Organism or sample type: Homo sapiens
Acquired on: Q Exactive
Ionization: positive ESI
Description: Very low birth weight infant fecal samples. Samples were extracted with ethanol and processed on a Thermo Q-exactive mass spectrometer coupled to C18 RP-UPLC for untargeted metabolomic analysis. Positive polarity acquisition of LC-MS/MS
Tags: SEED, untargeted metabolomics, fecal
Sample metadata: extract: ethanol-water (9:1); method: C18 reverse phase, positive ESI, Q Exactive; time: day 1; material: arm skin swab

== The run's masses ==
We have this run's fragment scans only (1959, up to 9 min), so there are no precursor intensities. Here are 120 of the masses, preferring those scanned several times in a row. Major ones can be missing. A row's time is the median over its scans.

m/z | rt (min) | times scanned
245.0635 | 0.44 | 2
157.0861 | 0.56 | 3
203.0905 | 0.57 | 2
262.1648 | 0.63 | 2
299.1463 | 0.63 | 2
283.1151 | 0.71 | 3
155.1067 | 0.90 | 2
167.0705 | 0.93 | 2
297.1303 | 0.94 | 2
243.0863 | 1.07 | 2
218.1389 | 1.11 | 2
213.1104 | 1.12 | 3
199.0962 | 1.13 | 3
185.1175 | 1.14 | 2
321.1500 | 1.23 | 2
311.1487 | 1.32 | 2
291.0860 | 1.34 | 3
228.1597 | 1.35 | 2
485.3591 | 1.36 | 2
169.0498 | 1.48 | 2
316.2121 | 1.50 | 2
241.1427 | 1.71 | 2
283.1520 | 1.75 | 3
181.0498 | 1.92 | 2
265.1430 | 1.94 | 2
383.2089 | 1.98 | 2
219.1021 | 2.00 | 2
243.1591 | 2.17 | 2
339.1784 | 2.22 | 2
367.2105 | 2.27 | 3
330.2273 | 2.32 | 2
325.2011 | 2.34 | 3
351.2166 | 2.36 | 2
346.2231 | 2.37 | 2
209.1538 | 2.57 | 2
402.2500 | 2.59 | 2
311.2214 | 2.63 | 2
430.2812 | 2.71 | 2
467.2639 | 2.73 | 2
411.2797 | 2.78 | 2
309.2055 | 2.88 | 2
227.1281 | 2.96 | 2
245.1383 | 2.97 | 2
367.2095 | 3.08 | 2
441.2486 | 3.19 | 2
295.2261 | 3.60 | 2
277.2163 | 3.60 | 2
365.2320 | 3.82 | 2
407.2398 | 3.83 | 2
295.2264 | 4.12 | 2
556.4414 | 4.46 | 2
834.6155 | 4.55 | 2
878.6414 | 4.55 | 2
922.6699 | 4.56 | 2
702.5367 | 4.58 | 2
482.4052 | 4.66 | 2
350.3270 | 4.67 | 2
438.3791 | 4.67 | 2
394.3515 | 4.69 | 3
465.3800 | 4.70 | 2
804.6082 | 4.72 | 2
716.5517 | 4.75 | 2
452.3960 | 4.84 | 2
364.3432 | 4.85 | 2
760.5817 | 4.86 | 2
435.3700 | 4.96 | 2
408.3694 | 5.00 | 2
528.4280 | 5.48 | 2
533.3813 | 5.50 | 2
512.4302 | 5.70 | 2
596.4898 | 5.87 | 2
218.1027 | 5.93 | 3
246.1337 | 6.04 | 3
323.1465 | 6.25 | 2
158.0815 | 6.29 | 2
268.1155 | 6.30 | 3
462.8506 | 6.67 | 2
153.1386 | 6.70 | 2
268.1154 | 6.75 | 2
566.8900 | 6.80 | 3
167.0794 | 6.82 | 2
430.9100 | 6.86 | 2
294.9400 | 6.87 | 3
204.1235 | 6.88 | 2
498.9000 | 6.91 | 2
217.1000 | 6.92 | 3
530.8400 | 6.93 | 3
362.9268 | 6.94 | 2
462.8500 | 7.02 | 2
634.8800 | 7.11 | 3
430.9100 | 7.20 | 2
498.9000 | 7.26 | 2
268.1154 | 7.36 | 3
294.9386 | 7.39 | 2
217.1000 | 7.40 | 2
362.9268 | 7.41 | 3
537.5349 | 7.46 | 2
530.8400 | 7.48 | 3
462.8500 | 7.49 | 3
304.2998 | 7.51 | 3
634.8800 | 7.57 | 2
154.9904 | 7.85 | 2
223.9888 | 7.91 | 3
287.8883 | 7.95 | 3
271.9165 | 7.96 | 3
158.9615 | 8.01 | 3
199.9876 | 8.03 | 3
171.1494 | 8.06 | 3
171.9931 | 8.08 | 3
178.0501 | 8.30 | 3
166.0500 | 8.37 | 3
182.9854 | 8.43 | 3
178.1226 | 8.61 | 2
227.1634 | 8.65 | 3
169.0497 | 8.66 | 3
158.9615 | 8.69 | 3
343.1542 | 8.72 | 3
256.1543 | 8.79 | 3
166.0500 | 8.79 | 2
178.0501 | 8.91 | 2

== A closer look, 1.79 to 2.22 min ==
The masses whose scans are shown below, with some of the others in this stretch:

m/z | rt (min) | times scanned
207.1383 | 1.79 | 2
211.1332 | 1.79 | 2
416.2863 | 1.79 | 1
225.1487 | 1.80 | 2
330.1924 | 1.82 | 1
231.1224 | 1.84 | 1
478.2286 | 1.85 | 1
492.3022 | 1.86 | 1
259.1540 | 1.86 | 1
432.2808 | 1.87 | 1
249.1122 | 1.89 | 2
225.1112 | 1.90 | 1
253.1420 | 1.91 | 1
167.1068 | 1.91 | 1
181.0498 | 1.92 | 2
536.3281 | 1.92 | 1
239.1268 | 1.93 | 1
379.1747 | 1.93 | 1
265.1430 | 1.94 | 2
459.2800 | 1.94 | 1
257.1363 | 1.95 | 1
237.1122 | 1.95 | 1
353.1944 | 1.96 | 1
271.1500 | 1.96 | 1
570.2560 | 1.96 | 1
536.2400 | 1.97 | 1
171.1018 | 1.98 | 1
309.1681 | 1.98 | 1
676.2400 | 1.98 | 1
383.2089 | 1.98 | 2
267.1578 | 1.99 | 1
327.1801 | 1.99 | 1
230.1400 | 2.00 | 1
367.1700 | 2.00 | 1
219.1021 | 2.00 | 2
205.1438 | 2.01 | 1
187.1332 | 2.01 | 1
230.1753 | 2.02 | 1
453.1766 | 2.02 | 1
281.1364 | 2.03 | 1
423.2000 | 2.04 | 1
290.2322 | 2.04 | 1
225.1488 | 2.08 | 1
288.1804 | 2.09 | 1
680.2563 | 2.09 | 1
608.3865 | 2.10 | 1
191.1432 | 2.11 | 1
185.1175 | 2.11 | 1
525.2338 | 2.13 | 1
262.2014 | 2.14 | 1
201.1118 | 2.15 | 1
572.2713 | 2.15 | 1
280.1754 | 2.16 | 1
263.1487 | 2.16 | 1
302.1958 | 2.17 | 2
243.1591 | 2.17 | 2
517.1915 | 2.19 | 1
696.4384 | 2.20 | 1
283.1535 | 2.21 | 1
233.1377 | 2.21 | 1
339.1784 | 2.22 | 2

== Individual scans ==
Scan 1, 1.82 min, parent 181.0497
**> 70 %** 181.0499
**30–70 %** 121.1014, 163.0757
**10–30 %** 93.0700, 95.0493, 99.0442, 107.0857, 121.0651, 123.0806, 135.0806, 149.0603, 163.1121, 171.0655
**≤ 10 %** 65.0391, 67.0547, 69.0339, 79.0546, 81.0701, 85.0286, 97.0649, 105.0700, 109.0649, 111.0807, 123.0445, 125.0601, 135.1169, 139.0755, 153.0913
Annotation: The ion is C9H9O4+.

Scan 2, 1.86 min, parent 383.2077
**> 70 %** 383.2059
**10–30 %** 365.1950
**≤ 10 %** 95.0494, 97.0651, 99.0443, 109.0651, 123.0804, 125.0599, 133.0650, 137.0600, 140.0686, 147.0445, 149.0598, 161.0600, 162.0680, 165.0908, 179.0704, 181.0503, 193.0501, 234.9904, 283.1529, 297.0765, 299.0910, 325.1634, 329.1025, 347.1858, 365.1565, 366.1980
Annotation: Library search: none. Ranked ion formulas (unconfirmed): C20H31O7+, score 0.83. Top candidate: [M+H]+ of C20H30O7. If C20H31O7+: fragments: 365.1950 C20H29O6+, 347.1858 C20H27O5+, 325.1634 C17H25O6+, 283.1529 C15H23O5+, 193.0501 C10H9O4+, 181.0503 C9H9O4+, 179.0704 C10H11O3+, 165.0908 C10H13O2+, 161.0600 C10H9O2+, 149.0598 C9H9O2+, 147.0445 C9H7O2+, 137.0600 C8H9O2+, 133.0650 C9H9O+, 125.0599 C7H9O2+, 109.0651 C7H9O+, 99.0443 C5H7O2+, 97.0651 C6H9O+, 95.0494 C6H7O+. Losses from the precursor: 2 H2O to 347.1858.

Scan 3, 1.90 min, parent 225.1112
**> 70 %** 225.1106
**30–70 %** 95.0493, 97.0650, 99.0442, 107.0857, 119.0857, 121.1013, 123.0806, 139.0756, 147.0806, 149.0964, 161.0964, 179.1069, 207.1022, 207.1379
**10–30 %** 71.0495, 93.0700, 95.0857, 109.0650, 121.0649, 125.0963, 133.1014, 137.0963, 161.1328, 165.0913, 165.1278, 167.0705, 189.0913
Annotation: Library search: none. Formula: undetermined. Losses from the precursor: 2 H2O to 189.0913, CH2O2 to 179.1069, C5H8O4 to 93.0700. Fragments with one fitting formula: 165.1278 C11H17O+, 149.0964 C10H13O+, 137.0963 C9H13O+, 133.1014 C10H13+, 119.0857 C9H11+, 109.0650 C7H9O+, 107.0857 C8H11+, 97.0650 C6H9O+, 95.0857 C7H11+, 93.0700 C7H9+, 71.0495 C4H7O+.

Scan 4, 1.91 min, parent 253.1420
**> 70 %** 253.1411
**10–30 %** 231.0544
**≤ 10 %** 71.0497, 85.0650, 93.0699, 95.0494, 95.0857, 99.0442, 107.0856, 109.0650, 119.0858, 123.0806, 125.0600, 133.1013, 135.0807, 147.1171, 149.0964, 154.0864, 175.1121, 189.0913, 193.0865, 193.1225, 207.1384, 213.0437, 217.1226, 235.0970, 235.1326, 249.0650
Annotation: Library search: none. Formula: undetermined. Losses from the precursor: H2O to 235.1326. Fragments with one fitting formula: 149.0964 C10H13O+, 147.1171 C11H15+, 135.0807 C9H11O+, 133.1013 C10H13+, 125.0600 C7H9O2+, 119.0858 C9H11+, 109.0650 C7H9O+, 107.0856 C8H11+, 95.0857 C7H11+, 95.0494 C6H7O+, 93.0699 C7H9+, 85.0650 C5H9O+, 71.0497 C4H7O+.

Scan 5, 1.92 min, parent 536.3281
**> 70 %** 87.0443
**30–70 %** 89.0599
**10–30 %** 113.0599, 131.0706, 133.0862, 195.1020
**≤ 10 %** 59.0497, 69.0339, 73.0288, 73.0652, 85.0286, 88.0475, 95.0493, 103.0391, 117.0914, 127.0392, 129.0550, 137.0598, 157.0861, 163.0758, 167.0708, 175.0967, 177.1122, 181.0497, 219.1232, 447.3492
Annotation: Likely formula C22H46O13 ([M+NH4]+, ion C22H50NO13+).
Peak assignments: 73.0288 = C3H5O2+; 87.0443 = C4H7O2+; 89.0599 = C4H9O2+; 95.0493 = C6H7O+; 113.0599 = C6H9O2+; 131.0706 = C6H11O3+; 133.0862 = C6H13O3+; 137.0598 = C8H9O2+; 157.0861 = C8H13O3+; 177.1122 = C8H17O4+; 195.1020 = C11H15O3+

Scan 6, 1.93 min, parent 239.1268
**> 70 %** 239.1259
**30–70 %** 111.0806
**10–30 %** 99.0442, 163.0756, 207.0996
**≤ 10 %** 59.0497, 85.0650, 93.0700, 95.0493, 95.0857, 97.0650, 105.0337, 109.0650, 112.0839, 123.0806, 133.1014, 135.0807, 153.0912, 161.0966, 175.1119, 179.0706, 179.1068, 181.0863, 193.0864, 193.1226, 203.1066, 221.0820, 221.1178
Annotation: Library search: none. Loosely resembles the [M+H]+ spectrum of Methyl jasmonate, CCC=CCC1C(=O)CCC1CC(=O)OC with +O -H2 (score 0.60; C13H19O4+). Ranked ion formulas (unconfirmed): C13H19O4+, score 0.82. Top candidate: [M+H]+ of C13H18O4. If C13H19O4+: fragments: 221.1178 C13H17O3+, 203.1066 C13H15O2+, 193.1226 C12H17O2+, 193.0864 C11H13O3+, 181.0863 C10H13O3+, 179.1068 C11H15O2+, 179.0706 C10H11O3+, 175.1119 C12H15O+, 163.0756 C10H11O2+, 161.0966 C11H13O+, 153.0912 C9H13O2+, 135.0807 C9H11O+, 133.1014 C10H13+, 111.0806 C7H11O+, 109.0650 C7H9O+, 105.0337 C7H5O+, 99.0442 C5H7O2+, 97.0650 C6H9O+, 95.0857 C7H11+, 95.0493 C6H7O+, 93.0700 C7H9+, 85.0650 C5H9O+, 59.0497 C3H7O+. Losses from the precursor: CH4O to 207.0996, C2H4O2 to 179.1068.

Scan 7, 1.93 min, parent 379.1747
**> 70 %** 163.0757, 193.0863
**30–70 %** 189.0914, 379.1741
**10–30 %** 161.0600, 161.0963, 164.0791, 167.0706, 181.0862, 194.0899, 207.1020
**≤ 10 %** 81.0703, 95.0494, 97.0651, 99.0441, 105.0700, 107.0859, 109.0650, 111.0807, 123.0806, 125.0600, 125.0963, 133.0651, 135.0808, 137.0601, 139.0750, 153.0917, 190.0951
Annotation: Best ion formula, uncertain: C20H27O7+. Another ion of the same compound would help confirm this.
Peak assignments: 95.0494 = C6H7O+; 99.0441 = C5H7O2+; 105.0700 = C8H9+; 107.0859 = C8H11+; 109.0650 = C7H9O+; 133.0651 = C9H9O+; 135.0808 = C9H11O+; 137.0601 = C8H9O2+; 153.0917 = C9H13O2+; 161.0600 = C10H9O2+; 161.0963 = C11H13O+; 163.0757 = C10H11O2+; 167.0706 = C9H11O3+; 181.0862 = C10H13O3+; 189.0914 = C12H13O2+; 193.0863 = C11H13O3+; 207.1020 = C12H15O3+; 379.1741 = precursor

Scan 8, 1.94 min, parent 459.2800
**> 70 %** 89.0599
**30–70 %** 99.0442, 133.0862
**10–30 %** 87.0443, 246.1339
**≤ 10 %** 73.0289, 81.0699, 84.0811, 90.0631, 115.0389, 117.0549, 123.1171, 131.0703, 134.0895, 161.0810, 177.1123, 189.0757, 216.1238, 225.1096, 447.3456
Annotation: Likely decaethylene glycol, OCCOCCOCCOCCOCCOCCOCCOCCOCCOCCO (C20H42O11, [M+H]+). Likely class: Organooxygen compounds.
Peak assignments: 73.0289 = C3H5O2+; 87.0443 = C4H7O2+; 89.0599 = C4H9O2+ (piece *CCOCCO); 99.0442 = C5H7O2+; 117.0549 = C5H9O3+; 123.1171 = C9H15+; 133.0862 = C6H13O3+ (piece *CCOCCOCCO); 177.1123 = C8H17O4+ (piece *CCOCCOCCOCCO)
Structure candidates for C20H42O11 [M+H]+, most likely first: decaethylene glycol, OCCOCCOCCOCCOCCOCCOCCOCCOCCOCCO, p=73%; other, p=27%

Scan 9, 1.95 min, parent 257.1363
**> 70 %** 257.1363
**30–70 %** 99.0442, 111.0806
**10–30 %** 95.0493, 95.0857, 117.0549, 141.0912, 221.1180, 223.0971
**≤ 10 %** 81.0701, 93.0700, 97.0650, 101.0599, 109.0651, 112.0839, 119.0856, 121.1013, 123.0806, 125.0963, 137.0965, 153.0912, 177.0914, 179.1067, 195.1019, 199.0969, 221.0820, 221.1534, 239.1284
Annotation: Likely formula C11H22O5 ([M+Na]+, ion C11H22NaO5+). Another ion of the same compound would help confirm this.
Peak assignments: 81.0701 = C6H9+; 93.0700 = C7H9+; 95.0493 = C6H7O+; 95.0857 = C7H11+; 97.0650 = C6H9O+; 99.0442 = C5H7O2+; 101.0599 = C5H9O2+; 109.0651 = C7H9O+; 111.0806 = C7H11O+; 117.0549 = C5H9O3+; 119.0856 = C9H11+; 137.0965 = C9H13O+; 141.0912 = C8H13O2+; 153.0912 = C9H13O2+; 179.1067 = C11H15O2+; 257.1363 = precursor

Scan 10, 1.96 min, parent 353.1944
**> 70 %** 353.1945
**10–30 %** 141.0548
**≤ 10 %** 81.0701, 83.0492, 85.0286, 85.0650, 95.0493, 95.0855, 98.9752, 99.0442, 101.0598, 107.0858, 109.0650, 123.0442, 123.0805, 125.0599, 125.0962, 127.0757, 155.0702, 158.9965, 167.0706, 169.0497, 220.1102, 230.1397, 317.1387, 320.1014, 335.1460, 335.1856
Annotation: Best ion formula, uncertain: C17H30NaO6+. A better scan would help confirm this.
Peak assignments: 81.0701 = C6H9+; 83.0492 = C5H7O+; 85.0286 = C4H5O2+; 85.0650 = C5H9O+; 95.0493 = C6H7O+; 95.0855 = C7H11+; 99.0442 = C5H7O2+; 101.0598 = C5H9O2+; 107.0858 = C8H11+; 109.0650 = C7H9O+; 123.0442 = C7H7O2+; 125.0599 = C7H9O2+; 127.0757 = C7H11O2+; 141.0548 = C7H9O3+; 155.0702 = C8H11O3+; 167.0706 = C9H11O3+; 169.0497 = C8H9O4+; 353.1945 = precursor

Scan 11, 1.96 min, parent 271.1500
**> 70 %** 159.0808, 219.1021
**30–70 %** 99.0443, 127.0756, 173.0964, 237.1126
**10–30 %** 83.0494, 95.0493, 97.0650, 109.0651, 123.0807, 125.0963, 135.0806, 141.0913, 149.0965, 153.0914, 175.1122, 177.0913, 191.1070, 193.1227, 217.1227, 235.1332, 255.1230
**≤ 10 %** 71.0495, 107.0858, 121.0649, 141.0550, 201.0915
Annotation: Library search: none. Formula: undetermined. Fragments with one fitting formula: 107.0858 C8H11+, 71.0495 C4H7O+.

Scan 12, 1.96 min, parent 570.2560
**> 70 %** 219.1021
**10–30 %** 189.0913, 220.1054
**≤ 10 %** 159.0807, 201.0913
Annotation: Tentatively 5'-Methoxyisolariciresinol 3alpha-O-beta-glucopyranoside, COc1cc2c(cc1O)C(c1cc(OC)c(O)c(OC)c1)C(COC1OC(CO)C(O)C(O)C1O)C(CO)C2 or a related isomer (C27H36O12, [M+NH4]+). Likely class: Lignan glycosides.
Peak assignments: 189.0913 = C12H13O2+; 219.1021 = C13H15O3+
Structure candidates for C27H36O12 [M+NH4]+, most likely first: 5'-Methoxyisolariciresinol 3alpha-O-beta-glucopyranoside, COc1cc2c(cc1O)C(c1cc(OC)c(O)c(OC)c1)C(COC1OC(CO)C(O)C(O)C1O)C(CO)C2, p=18%; Lyoniside, COc1cc(C2c3c(cc(OC)c(O)c3OC)CC(CO)C2COC2OCC(O)C(O)C2O)cc(OC)c1O, p=13%; other, p=69%

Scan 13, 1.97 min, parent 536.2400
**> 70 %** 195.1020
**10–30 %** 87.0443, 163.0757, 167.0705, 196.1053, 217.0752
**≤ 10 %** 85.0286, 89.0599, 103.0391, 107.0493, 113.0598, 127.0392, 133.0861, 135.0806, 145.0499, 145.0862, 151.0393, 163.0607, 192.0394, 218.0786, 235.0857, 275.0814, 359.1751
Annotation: Best ion formula, uncertain: C27H36NO10+. What was isolated is the M+2 isotope of that ion.

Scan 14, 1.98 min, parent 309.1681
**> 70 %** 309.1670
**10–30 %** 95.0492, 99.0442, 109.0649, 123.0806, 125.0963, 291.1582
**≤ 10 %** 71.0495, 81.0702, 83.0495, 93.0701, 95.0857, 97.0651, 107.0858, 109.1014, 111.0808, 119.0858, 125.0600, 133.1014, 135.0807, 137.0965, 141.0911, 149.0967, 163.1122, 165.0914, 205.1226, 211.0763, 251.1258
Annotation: Best ion formula, uncertain: C15H26NaO5+.
Peak assignments: 71.0495 = C4H7O+; 81.0702 = C6H9+; 83.0495 = C5H7O+; 93.0701 = C7H9+; 95.0492 = C6H7O+; 95.0857 = C7H11+; 97.0651 = C6H9O+; 99.0442 = C5H7O2+; 107.0858 = C8H11+; 109.0649 = C7H9O+; 109.1014 = C8H13+; 111.0808 = C7H11O+; 119.0858 = C9H11+; 125.0600 = C7H9O2+; 133.1014 = C10H13+; 135.0807 = C9H11O+; 137.0965 = C9H13O+; 141.0911 = C8H13O2+; 149.0967 = C10H13O+; 163.1122 = C11H15O+; 165.0914 = C10H13O2+; 205.1226 = C13H17O2+; 251.1258 = C12H20NaO4+ (loss of C3H6O); 291.1582 = C15H24NaO4+ (loss of H2O); 309.1670 = precursor

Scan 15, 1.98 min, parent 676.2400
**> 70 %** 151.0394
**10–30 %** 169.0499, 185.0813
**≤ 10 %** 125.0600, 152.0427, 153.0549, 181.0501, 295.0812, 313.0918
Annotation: Likely formula C29H38O17 ([M+NH4]+, ion C29H42NO17+). Likely class: Tannins.
Peak assignments: 151.0394 = C8H7O3+; 169.0499 = C8H9O4+; 181.0501 = C9H9O4+; 185.0813 = C9H13O4+; 295.0812 = C14H15O7+; 313.0918 = C14H17O8+

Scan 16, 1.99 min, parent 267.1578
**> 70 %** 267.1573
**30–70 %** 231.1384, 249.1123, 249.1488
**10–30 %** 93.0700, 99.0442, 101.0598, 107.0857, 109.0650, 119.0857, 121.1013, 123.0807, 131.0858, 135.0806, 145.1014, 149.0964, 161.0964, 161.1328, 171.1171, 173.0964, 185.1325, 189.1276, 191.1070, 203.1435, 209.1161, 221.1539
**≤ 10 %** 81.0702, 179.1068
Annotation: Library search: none. Formula: undetermined. Fragments with one fitting formula: 161.1328 C12H17+, 149.0964 C10H13O+, 145.1014 C11H13+, 135.0806 C9H11O+, 131.0858 C10H11+, 119.0857 C9H11+, 109.0650 C7H9O+, 107.0857 C8H11+, 99.0442 C5H7O2+, 93.0700 C7H9+, 81.0702 C6H9+.

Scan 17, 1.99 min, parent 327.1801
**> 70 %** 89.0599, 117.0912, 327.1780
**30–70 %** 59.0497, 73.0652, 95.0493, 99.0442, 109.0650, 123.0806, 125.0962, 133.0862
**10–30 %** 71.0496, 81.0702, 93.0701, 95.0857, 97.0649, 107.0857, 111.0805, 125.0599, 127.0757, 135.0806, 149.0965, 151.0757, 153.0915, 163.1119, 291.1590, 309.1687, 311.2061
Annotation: Best ion formula, uncertain: C15H28NaO6+. Another ion of the same compound would help confirm this.
Peak assignments: 59.0497 = C3H7O+; 71.0496 = C4H7O+; 73.0652 = C4H9O+; 81.0702 = C6H9+; 89.0599 = C4H9O2+; 93.0701 = C7H9+; 95.0493 = C6H7O+; 95.0857 = C7H11+; 97.0649 = C6H9O+; 99.0442 = C5H7O2+; 107.0857 = C8H11+; 109.0650 = C7H9O+; 111.0805 = C7H11O+; 117.0912 = C6H13O2+; 125.0599 = C7H9O2+; 127.0757 = C7H11O2+; 133.0862 = C6H13O3+; 135.0806 = C9H11O+; 149.0965 = C10H13O+; 151.0757 = C9H11O2+; 153.0915 = C9H13O2+; 163.1119 = C11H15O+; 309.1687 = C15H26NaO5+ (loss of H2O); 327.1780 = precursor

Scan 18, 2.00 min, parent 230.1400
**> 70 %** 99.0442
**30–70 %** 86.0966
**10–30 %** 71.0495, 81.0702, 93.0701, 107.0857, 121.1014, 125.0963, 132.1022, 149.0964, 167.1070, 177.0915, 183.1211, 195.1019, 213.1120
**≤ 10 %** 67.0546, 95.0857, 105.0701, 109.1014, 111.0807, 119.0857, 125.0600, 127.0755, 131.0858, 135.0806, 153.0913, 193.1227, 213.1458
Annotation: Best ion formula, uncertain: C11H20NO4+.
Peak assignments: 67.0546 = C5H7+; 71.0495 = C4H7O+; 81.0702 = C6H9+; 93.0701 = C7H9+; 95.0857 = C7H11+; 99.0442 = C5H7O2+; 105.0701 = C8H9+; 107.0857 = C8H11+; 109.1014 = C8H13+; 111.0807 = C7H11O+; 119.0857 = C9H11+; 125.0600 = C7H9O2+; 127.0755 = C7H11O2+; 131.0858 = C10H11+; 135.0806 = C9H11O+; 149.0964 = C10H13O+; 153.0913 = C9H13O2+ (loss of C2H7NO2); 167.1070 = C10H15O2+ (loss of CH5NO2); 177.0915 = C11H13O2+ (loss of 2 H2O + NH3); 195.1019 = C11H15O3+ (loss of H2O + NH3); 213.1120 = C11H17O4+ (loss of NH3)

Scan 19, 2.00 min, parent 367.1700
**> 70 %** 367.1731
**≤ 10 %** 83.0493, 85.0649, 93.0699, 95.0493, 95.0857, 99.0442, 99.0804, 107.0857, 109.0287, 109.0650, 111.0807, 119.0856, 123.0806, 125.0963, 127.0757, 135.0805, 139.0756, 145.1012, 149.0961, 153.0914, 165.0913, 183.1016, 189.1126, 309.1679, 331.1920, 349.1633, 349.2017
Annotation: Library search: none. Formula: undetermined. Fragments with one fitting formula: 145.1012 C11H13+, 127.0757 C7H11O2+, 119.0856 C9H11+, 111.0807 C7H11O+, 109.0650 C7H9O+, 109.0287 C6H5O2+, 107.0857 C8H11+, 95.0857 C7H11+, 95.0493 C6H7O+, 93.0699 C7H9+, 83.0493 C5H7O+.

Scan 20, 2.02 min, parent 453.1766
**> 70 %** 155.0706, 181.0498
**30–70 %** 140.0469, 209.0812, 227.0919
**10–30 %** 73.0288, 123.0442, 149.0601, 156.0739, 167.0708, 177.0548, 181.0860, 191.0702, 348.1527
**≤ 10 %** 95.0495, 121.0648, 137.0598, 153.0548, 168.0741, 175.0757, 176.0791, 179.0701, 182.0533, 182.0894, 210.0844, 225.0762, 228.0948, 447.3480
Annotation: The ion is C22H29O10+. Likely class: Organooxygen compounds.
Peak assignments: 73.0288 = C3H5O2+; 95.0495 = C6H7O+; 121.0648 = C8H9O+; 123.0442 = C7H7O2+; 137.0598 = C8H9O2+; 140.0469 = C7H8O3+•; 149.0601 = C9H9O2+; 153.0548 = C8H9O3+; 155.0706 = C8H11O3+; 167.0708 = C9H11O3+; 175.0757 = C11H11O2+; 177.0548 = C10H9O3+; 179.0701 = C10H11O3+; 181.0498 = C9H9O4+; 181.0860 = C10H13O3+; 191.0702 = C11H11O3+; 209.0812 = C11H13O4+; 225.0762 = C11H13O5+; 227.0919 = C11H15O5+

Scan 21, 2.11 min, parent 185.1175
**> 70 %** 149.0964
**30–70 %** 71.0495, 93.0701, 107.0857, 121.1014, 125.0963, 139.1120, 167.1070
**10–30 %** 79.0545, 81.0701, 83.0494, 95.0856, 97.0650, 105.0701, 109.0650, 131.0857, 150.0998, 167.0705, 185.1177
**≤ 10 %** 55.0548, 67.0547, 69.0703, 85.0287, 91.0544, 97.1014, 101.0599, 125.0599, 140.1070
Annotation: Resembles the [M+H-H2O]+ spectrum of 3-hydroxy-4-decenoic acid (CCCCCC=CC(O)CC(=O)O, m/z 169.1223); the precursor differs by +O. Ion formula C10H17O3+. The link is tentative.
Peak assignments: 55.0548 = C4H7+; 67.0547 = C5H7+; 69.0703 = C5H9+; 71.0495 = C4H7O+; 79.0545 = C6H7+; 81.0701 = C6H9+; 83.0494 = C5H7O+; 85.0287 = C4H5O2+; 91.0544 = C7H7+; 93.0701 = C7H9+ (loss of C3H8O3); 95.0856 = C7H11+ (loss of C3H6O3); 97.0650 = C6H9O+ (loss of C4H8O2); 101.0599 = C5H9O2+ (loss of C5H8O); 105.0701 = C8H9+; 107.0857 = C8H11+ (loss of C2H6O3); 109.0650 = C7H9O+ (loss of C3H8O2); 125.0599 = C7H9O2+ (loss of C3H8O); 131.0857 = C10H11+ (loss of 3 H2O); 139.1120 = C9H15O+ (loss of CH2O2); 149.0964 = C10H13O+ (loss of 2 H2O); 167.1070 = C10H15O2+ (loss of H2O); 185.1177 = precursor

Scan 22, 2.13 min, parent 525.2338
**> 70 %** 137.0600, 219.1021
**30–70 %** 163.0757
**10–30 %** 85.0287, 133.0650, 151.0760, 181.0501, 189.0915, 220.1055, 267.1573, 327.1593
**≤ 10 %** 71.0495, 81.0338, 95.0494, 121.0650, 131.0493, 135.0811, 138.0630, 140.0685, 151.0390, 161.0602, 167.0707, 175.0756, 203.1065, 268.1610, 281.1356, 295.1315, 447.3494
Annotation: Likely formula C26H36O11 ([M+H]+, ion C26H37O11+).
Peak assignments: 71.0495 = C4H7O+; 81.0338 = C5H5O+; 85.0287 = C4H5O2+; 95.0494 = C6H7O+; 121.0650 = C8H9O+; 131.0493 = C9H7O+; 133.0650 = C9H9O+; 135.0811 = C9H11O+; 137.0600 = C8H9O2+; 151.0390 = C8H7O3+; 151.0760 = C9H11O2+; 161.0602 = C10H9O2+; 163.0757 = C10H11O2+; 167.0707 = C9H11O3+; 175.0756 = C11H11O2+; 181.0501 = C9H9O4+; 189.0915 = C12H13O2+; 203.1065 = C13H15O2+; 219.1021 = C13H15O3+; 327.1593 = C20H23O4+
Structure candidates for C26H36O11 [M+H]+, most likely first: Secoisolariciresinol monoglucoside, COc1cc(CC(CO)C(COC2OC(CO)C(O)C(O)C2O)Cc2ccc(O)c(OC)c2)ccc1O, p=13%; other, p=87%

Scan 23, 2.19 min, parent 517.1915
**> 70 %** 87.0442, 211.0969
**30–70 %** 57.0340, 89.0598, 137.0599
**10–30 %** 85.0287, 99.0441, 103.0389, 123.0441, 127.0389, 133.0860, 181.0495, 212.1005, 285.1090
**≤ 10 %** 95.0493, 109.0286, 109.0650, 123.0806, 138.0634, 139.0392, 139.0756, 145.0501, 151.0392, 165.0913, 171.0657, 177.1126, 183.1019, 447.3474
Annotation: Best ion formula, uncertain: C23H33O13+.
Peak assignments: 57.0340 = C3H5O+; 85.0287 = C4H5O2+; 87.0442 = C4H7O2+; 89.0598 = C4H9O2+; 95.0493 = C6H7O+; 99.0441 = C5H7O2+; 103.0389 = C4H7O3+; 109.0286 = C6H5O2+; 109.0650 = C7H9O+; 123.0441 = C7H7O2+; 127.0389 = C6H7O3+; 133.0860 = C6H13O3+; 137.0599 = C8H9O2+; 139.0392 = C7H7O3+; 139.0756 = C8H11O2+; 145.0501 = C6H9O4+; 151.0392 = C8H7O3+; 165.0913 = C10H13O2+; 171.0657 = C8H11O4+; 177.1126 = C8H17O4+; 181.0495 = C9H9O4+; 183.1019 = C10H15O3+; 211.0969 = C11H15O4+

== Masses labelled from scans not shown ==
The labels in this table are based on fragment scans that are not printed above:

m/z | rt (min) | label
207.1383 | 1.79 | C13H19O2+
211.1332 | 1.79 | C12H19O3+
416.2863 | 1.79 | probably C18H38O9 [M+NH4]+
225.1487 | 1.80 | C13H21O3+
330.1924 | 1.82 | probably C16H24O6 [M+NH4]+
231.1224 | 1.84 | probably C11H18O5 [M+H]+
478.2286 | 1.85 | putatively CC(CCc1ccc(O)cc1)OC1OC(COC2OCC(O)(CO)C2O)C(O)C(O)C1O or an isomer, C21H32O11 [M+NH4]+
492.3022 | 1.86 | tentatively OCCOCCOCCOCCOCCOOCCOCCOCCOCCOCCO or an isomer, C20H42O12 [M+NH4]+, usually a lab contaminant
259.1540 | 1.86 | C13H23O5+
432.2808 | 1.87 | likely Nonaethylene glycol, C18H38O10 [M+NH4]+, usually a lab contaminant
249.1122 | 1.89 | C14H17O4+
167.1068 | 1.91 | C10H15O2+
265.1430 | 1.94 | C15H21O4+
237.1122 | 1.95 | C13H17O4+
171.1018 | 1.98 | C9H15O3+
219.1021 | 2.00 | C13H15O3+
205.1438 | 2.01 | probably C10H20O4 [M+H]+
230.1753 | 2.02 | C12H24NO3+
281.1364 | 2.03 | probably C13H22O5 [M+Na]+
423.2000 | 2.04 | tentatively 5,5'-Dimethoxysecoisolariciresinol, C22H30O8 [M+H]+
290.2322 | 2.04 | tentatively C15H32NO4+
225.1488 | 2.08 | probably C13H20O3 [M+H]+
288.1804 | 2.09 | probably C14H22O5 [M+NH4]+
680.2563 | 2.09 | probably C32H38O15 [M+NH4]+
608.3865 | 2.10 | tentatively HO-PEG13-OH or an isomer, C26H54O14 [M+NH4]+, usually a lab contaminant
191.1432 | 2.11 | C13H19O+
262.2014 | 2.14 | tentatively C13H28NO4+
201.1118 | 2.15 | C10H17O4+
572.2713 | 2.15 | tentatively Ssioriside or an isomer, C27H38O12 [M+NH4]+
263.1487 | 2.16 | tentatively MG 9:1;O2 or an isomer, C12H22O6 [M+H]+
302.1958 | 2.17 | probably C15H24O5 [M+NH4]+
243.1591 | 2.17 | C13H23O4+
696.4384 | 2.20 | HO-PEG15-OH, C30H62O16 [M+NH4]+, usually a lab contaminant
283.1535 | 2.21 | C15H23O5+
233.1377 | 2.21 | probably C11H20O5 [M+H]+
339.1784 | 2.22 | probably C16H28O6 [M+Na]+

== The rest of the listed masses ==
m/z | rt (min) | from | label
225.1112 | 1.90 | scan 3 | unknown
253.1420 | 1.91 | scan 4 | unknown
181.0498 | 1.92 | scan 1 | probably C9H9O4+
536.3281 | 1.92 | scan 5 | probably C22H46O13 [M+NH4]+
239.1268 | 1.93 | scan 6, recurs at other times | unknown (perhaps background, or a peak's tail)
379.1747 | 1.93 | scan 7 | tentatively C20H27O7+
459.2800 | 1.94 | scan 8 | likely decaethylene glycol, C20H42O11 [M+H]+, usually a lab contaminant
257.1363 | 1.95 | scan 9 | probably C11H22O5 [M+Na]+
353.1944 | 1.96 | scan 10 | tentatively C17H30NaO6+
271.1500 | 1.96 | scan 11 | unknown
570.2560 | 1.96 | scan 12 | tentatively 5'-Methoxyisolariciresinol 3alpha-O-beta-glucopyranoside or an isomer, C27H36O12 [M+NH4]+
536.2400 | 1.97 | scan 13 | perhaps an isotope peak of C27H36NO10+
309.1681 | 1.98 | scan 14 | tentatively C15H26NaO5+
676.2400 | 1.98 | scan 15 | probably C29H38O17 [M+NH4]+
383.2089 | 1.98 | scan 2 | unknown
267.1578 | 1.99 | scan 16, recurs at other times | unknown (perhaps background, or a peak's tail)
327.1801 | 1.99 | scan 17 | tentatively C15H28NaO6+
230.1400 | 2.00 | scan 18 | tentatively C11H20NO4+
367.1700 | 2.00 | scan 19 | unknown
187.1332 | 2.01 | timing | probably [M+H-H2O]+ of the molecule that gives 205.1438 (C10H20O4)
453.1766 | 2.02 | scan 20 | C22H29O10+
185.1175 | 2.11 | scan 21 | C10H17O3+
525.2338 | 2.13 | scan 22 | probably C26H36O11 [M+H]+
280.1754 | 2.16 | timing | probably [M+NH4]+ of the molecule that gives 263.1487 (tentatively MG 9:1;O2 or an isomer)
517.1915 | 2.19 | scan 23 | tentatively C23H33O13+

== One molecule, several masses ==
- At 2.01 min, 2 masses probably come from one molecule, C10H20O4: 205.1438 [M+H]+ and 187.1332 [M+H-H2O]+.
- At 2.16 min, 2 masses probably come from one molecule, tentatively MG 9:1;O2 or an isomer (C12H22O6): 263.1487 [M+H]+ and 280.1754 [M+NH4]+.